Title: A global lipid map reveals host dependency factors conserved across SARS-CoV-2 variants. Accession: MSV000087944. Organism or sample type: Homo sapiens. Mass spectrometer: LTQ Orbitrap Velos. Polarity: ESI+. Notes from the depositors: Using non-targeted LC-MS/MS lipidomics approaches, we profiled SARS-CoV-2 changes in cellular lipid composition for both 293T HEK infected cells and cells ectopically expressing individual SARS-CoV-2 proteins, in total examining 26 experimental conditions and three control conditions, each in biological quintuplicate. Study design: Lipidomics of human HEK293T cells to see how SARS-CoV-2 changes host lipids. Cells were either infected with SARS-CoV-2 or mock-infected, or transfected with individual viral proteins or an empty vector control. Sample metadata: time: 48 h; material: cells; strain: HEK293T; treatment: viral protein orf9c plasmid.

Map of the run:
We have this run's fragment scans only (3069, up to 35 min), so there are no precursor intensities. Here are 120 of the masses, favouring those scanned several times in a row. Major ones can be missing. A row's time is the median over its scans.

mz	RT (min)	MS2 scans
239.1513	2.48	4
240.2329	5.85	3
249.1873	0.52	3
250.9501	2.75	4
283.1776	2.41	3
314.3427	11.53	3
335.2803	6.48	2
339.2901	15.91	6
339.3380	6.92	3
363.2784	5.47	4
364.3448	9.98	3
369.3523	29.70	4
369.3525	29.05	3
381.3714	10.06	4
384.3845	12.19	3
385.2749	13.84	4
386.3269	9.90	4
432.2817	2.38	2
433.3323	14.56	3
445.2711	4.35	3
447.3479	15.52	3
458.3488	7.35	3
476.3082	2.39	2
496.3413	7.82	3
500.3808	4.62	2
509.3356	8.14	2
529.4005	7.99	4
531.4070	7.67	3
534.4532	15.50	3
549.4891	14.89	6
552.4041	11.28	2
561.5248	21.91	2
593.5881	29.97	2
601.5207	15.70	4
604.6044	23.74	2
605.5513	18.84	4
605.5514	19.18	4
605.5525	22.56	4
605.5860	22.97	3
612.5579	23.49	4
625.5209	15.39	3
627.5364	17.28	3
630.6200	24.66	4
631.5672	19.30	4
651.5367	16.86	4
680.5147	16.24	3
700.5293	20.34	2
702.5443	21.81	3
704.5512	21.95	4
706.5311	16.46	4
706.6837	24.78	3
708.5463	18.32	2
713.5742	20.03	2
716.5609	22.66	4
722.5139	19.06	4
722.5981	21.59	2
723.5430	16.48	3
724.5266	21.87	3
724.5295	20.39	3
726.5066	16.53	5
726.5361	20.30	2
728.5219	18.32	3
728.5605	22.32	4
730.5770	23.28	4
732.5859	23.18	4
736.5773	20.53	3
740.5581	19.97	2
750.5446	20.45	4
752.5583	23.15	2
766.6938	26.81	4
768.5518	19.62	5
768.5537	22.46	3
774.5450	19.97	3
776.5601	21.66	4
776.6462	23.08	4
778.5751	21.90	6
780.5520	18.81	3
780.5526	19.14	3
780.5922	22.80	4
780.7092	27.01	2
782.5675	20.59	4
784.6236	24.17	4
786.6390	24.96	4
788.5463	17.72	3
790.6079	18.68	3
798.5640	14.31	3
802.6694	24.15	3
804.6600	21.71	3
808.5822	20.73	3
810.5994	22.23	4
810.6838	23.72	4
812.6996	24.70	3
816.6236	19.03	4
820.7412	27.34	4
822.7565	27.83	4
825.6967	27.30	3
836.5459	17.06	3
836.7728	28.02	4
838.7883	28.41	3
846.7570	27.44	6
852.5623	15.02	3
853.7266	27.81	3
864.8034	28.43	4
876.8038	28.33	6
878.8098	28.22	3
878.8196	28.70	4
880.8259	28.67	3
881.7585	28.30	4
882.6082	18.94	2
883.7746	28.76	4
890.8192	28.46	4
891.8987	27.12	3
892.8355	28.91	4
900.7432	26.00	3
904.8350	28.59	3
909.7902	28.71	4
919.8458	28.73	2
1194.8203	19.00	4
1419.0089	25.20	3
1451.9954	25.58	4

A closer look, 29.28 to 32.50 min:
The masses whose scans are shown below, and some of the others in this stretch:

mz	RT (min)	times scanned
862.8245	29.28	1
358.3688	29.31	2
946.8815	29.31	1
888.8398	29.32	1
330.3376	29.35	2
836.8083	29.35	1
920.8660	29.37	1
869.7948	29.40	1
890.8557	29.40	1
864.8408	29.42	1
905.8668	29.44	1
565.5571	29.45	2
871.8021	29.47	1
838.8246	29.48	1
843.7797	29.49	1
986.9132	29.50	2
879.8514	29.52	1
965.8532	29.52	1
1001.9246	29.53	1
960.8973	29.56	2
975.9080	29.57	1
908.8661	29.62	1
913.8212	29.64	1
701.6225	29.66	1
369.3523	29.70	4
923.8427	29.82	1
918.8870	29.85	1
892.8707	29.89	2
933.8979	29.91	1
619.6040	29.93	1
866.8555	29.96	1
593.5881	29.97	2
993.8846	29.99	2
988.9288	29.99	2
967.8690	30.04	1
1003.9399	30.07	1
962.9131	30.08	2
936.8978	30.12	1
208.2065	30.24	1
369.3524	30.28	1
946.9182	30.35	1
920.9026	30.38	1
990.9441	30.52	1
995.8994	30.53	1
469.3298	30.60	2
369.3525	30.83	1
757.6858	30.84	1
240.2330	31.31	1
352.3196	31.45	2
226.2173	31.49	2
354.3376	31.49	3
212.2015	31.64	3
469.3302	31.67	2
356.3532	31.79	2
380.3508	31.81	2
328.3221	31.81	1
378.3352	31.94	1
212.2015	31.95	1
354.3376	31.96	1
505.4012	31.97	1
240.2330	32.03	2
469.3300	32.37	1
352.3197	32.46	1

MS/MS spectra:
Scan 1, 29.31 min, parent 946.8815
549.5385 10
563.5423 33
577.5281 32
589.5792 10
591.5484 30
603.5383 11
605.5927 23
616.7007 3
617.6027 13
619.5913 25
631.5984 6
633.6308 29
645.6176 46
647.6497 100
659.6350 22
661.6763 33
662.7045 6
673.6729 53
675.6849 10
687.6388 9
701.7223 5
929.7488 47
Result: Tentative composition C60H116NO6+.

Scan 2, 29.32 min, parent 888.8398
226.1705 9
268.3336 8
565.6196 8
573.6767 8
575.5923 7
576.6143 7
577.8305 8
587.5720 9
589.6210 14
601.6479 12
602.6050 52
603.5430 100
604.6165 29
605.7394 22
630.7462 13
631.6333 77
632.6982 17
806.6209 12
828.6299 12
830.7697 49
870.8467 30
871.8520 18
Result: Tentative composition C57H110NO5+.

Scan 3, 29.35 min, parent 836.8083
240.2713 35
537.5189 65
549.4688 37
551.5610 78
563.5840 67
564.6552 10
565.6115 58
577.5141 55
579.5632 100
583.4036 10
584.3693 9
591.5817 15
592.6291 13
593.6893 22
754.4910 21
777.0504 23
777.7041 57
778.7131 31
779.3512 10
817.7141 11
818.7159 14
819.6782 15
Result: Tentative composition C53H106NO5+.

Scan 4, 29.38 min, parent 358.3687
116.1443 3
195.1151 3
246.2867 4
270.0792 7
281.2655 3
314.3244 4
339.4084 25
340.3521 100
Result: Tentative composition C22H48NO2+.

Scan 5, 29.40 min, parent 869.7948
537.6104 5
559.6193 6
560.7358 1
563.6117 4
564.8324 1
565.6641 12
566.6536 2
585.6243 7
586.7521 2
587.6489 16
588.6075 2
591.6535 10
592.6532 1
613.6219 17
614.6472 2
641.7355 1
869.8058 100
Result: Tentative composition C55H106NaO5+. This ion alone may not settle the call.

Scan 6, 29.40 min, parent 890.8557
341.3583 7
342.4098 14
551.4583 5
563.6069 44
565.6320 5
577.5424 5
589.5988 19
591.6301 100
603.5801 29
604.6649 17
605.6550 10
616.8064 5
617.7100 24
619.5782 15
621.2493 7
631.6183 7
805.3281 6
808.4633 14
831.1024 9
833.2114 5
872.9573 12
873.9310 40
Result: Tentative composition C57H112NO5+.

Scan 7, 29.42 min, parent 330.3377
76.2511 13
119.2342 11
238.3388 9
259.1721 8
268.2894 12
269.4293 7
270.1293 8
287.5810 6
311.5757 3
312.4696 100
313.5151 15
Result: Composition C20H44NO2+; not identified further. Some main peaks are unassigned, so the spectrum may be mixed.

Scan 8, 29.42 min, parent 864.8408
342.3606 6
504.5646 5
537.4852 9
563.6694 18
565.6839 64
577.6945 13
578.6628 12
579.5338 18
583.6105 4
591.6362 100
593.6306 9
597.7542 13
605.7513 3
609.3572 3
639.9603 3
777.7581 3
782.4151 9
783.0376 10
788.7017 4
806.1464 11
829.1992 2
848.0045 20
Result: Tentative composition C55H110NO5+.

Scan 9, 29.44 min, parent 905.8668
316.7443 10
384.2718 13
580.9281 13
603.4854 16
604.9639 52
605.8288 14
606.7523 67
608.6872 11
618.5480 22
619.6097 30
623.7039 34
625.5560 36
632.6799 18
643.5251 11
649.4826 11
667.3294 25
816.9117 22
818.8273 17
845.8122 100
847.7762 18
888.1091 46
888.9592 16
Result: Tentative composition C57H113N2O5+. This ion alone may not settle the call.

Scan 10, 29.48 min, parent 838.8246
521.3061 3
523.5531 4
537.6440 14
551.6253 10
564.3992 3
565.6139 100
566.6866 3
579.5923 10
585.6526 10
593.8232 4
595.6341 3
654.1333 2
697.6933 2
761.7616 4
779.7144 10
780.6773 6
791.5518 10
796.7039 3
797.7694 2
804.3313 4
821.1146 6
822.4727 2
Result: Tentative composition C53H108NO5+. This scan alone may not settle the call.

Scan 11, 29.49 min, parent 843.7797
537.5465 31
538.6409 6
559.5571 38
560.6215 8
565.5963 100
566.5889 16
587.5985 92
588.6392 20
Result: Tentative composition C53H104NaO5+. This ion alone may not settle the call.

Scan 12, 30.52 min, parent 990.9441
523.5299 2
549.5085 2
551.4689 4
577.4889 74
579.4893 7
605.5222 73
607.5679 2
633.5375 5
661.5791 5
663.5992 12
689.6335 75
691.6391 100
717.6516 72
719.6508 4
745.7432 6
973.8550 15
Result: Composition C63H124NO6+; not identified further. Some main peaks are unassigned, so the spectrum may be mixed.

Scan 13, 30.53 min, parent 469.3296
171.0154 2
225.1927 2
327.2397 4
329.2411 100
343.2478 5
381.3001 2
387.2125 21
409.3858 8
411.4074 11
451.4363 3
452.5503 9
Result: Tentative composition C28H46NaO4+. This scan alone may not settle the call. Some main peaks are unassigned, so the spectrum may be mixed.

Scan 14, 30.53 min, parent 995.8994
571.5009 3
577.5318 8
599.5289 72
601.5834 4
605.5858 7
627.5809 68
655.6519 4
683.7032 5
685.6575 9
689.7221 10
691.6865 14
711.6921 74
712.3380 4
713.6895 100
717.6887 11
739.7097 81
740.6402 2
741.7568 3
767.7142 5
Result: Tentative composition C65H119O6+. This scan alone may not settle the call.

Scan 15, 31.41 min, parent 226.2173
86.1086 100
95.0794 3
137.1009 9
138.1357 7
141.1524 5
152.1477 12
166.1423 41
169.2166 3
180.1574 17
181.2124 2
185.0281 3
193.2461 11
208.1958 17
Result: Tentative composition C14H28NO+.

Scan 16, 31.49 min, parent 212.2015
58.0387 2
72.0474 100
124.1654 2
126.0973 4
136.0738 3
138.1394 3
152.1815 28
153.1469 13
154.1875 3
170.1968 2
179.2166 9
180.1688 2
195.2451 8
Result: Tentative composition C13H26NO+. This scan alone may not settle the call. Some main peaks are unassigned, so the spectrum may be mixed.

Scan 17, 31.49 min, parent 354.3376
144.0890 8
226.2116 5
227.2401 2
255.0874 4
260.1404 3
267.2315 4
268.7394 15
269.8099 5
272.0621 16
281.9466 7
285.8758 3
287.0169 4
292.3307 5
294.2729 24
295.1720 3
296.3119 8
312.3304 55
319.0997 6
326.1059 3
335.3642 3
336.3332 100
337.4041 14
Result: Tentative composition C22H44NO2+. Some main peaks are unassigned, so the spectrum may be mixed.

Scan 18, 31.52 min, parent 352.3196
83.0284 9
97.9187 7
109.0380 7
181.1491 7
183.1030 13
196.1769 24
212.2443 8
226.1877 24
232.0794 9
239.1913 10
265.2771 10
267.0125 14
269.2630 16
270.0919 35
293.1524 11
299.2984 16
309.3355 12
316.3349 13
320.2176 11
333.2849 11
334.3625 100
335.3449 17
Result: Tentative composition C20H43NNaO2+. This ion alone may not settle the call. Some main peaks are unassigned, so the spectrum may be mixed.

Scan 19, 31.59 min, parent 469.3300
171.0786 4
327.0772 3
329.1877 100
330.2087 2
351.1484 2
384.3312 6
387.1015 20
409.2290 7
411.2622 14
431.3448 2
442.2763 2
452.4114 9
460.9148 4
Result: Tentative composition C28H46NaO4+. This scan alone may not settle the call. Some main peaks are unassigned, so the spectrum may be mixed.

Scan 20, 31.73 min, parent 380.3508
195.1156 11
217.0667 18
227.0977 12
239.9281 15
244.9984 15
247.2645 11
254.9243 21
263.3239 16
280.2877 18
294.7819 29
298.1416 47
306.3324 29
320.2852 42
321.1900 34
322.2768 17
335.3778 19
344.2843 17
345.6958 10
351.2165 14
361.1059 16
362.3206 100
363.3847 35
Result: Tentative composition C22H47NNaO2+. This ion alone may not settle the call.

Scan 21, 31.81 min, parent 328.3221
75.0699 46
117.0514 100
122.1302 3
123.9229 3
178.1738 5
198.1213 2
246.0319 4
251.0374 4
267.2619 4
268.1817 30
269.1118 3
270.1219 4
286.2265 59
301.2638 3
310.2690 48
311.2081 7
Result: Tentative composition C20H42NO2+. Some main peaks are unassigned, so the spectrum may be mixed.

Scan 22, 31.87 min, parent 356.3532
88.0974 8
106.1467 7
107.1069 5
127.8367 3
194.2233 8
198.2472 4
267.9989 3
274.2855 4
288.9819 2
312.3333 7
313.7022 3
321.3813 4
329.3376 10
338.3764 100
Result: Composition C22H46NO2+; not identified further. Some main peaks are unassigned, so the spectrum may be mixed.

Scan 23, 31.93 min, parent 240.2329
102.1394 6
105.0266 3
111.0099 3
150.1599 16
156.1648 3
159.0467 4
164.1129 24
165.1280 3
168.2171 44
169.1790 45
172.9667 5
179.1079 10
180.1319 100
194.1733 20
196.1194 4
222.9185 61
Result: Tentative composition C15H30NO+. This scan alone may not settle the call. Some main peaks are unassigned, so the spectrum may be mixed.

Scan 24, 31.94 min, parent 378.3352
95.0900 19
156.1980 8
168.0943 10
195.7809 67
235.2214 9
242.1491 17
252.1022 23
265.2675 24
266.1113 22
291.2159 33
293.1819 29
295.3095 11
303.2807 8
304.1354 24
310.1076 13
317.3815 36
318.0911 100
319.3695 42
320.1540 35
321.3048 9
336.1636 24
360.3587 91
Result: Composition C22H45NNaO2+; not identified further. This ion alone may not settle the call. Some main peaks are unassigned, so the spectrum may be mixed.

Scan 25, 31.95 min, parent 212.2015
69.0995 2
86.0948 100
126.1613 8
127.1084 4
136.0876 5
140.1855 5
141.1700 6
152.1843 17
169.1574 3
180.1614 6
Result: Composition C13H26NO+; not identified further. Some main peaks are unassigned, so the spectrum may be mixed.

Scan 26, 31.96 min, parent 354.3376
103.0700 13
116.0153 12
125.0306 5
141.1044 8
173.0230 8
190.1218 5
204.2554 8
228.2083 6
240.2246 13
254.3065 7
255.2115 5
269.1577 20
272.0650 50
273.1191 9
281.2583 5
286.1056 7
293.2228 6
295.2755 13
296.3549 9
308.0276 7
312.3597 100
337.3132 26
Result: Tentative composition C22H44NO2+. Some main peaks are unassigned, so the spectrum may be mixed.

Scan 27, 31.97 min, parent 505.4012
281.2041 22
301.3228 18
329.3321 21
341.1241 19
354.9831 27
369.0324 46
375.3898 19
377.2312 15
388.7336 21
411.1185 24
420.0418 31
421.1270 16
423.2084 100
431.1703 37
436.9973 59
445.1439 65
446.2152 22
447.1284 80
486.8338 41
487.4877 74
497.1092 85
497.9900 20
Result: Tentative composition C30H53N2O4+. This scan alone may not settle the call. Some main peaks are unassigned, so the spectrum may be mixed.

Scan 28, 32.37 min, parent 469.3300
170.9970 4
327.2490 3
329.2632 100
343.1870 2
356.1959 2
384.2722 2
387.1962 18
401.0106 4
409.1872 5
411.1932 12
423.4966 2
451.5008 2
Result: Tentative composition C28H46NaO4+. This scan alone may not settle the call.

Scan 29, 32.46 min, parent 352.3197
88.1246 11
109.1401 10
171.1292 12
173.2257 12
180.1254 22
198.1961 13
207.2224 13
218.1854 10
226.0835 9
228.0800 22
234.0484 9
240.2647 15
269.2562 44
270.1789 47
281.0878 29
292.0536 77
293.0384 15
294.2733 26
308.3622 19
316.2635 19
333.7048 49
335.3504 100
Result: Tentative composition C20H43NNaO2+. This ion alone may not settle the call. Some main peaks are unassigned, so the spectrum may be mixed.

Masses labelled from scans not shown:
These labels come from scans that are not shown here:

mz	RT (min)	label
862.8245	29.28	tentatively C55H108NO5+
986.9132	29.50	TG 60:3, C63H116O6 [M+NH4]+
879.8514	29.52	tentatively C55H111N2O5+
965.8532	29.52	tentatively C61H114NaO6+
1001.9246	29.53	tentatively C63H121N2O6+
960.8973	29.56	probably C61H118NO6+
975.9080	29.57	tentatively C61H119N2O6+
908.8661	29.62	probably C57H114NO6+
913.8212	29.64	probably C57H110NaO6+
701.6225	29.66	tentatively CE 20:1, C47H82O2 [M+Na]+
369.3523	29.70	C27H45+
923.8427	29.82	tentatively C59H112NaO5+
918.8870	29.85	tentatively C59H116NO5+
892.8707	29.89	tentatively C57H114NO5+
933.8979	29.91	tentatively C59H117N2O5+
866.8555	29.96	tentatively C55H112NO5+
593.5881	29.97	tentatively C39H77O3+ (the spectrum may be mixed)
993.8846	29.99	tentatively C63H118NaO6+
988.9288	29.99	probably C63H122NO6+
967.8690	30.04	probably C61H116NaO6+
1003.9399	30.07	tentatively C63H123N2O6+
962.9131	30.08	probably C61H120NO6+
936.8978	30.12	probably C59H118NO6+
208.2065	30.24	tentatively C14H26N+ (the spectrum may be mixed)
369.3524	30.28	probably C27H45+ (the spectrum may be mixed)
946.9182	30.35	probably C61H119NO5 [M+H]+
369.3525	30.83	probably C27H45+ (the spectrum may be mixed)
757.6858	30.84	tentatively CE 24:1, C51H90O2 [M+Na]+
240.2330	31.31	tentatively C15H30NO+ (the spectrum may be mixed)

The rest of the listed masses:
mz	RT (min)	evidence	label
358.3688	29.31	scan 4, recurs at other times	tentatively C22H48NO2+ (perhaps background, or a peak's tail)
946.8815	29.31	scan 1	tentatively C60H116NO6+
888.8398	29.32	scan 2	tentatively C57H110NO5+
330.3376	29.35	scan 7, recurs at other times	probably C20H44NO2+ (the spectrum may be mixed) (perhaps background, or a peak's tail)
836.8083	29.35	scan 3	tentatively C53H106NO5+
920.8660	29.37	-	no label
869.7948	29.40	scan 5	tentatively C55H106NaO5+
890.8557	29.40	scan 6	tentatively C57H112NO5+
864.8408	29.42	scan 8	tentatively C55H110NO5+
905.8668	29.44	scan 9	tentatively C57H113N2O5+
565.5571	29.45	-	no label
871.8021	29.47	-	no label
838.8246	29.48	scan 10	tentatively C53H108NO5+
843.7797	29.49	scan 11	tentatively C53H104NaO5+
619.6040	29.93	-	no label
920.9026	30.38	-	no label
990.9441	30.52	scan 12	probably C63H124NO6+ (the spectrum may be mixed)
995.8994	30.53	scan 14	tentatively C65H119O6+
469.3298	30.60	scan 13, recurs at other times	tentatively C28H46NaO4+ (the spectrum may be mixed) (perhaps background, or a peak's tail)
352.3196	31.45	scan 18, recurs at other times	tentatively C20H43NNaO2+ (the spectrum may be mixed) (perhaps background, or a peak's tail)
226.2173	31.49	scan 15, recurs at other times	tentatively C14H28NO+ (perhaps background, or a peak's tail)
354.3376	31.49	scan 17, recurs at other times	tentatively C22H44NO2+ (the spectrum may be mixed) (perhaps background, or a peak's tail)
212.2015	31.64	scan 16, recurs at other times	tentatively C13H26NO+ (the spectrum may be mixed) (perhaps background, or a peak's tail)
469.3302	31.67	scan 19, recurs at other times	tentatively C28H46NaO4+ (the spectrum may be mixed) (perhaps background, or a peak's tail)
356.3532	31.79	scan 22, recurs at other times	probably C22H46NO2+ (the spectrum may be mixed) (perhaps background, or a peak's tail)
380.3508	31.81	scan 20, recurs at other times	tentatively C22H47NNaO2+ (perhaps background, or a peak's tail)
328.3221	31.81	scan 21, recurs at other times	tentatively C20H42NO2+ (the spectrum may be mixed) (perhaps background, or a peak's tail)
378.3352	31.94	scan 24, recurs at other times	probably C22H45NNaO2+ (the spectrum may be mixed) (perhaps background, or a peak's tail)
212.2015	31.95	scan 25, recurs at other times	probably C13H26NO+ (the spectrum may be mixed) (perhaps background, or a peak's tail)
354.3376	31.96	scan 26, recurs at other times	tentatively C22H44NO2+ (the spectrum may be mixed) (perhaps background, or a peak's tail)
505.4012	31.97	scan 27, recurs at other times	tentatively C30H53N2O4+ (the spectrum may be mixed) (perhaps background, or a peak's tail)
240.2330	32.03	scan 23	tentatively C15H30NO+ (the spectrum may be mixed)
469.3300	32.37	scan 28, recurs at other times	tentatively C28H46NaO4+ (perhaps background, or a peak's tail)
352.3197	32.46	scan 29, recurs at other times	tentatively C20H43NNaO2+ (the spectrum may be mixed) (perhaps background, or a peak's tail)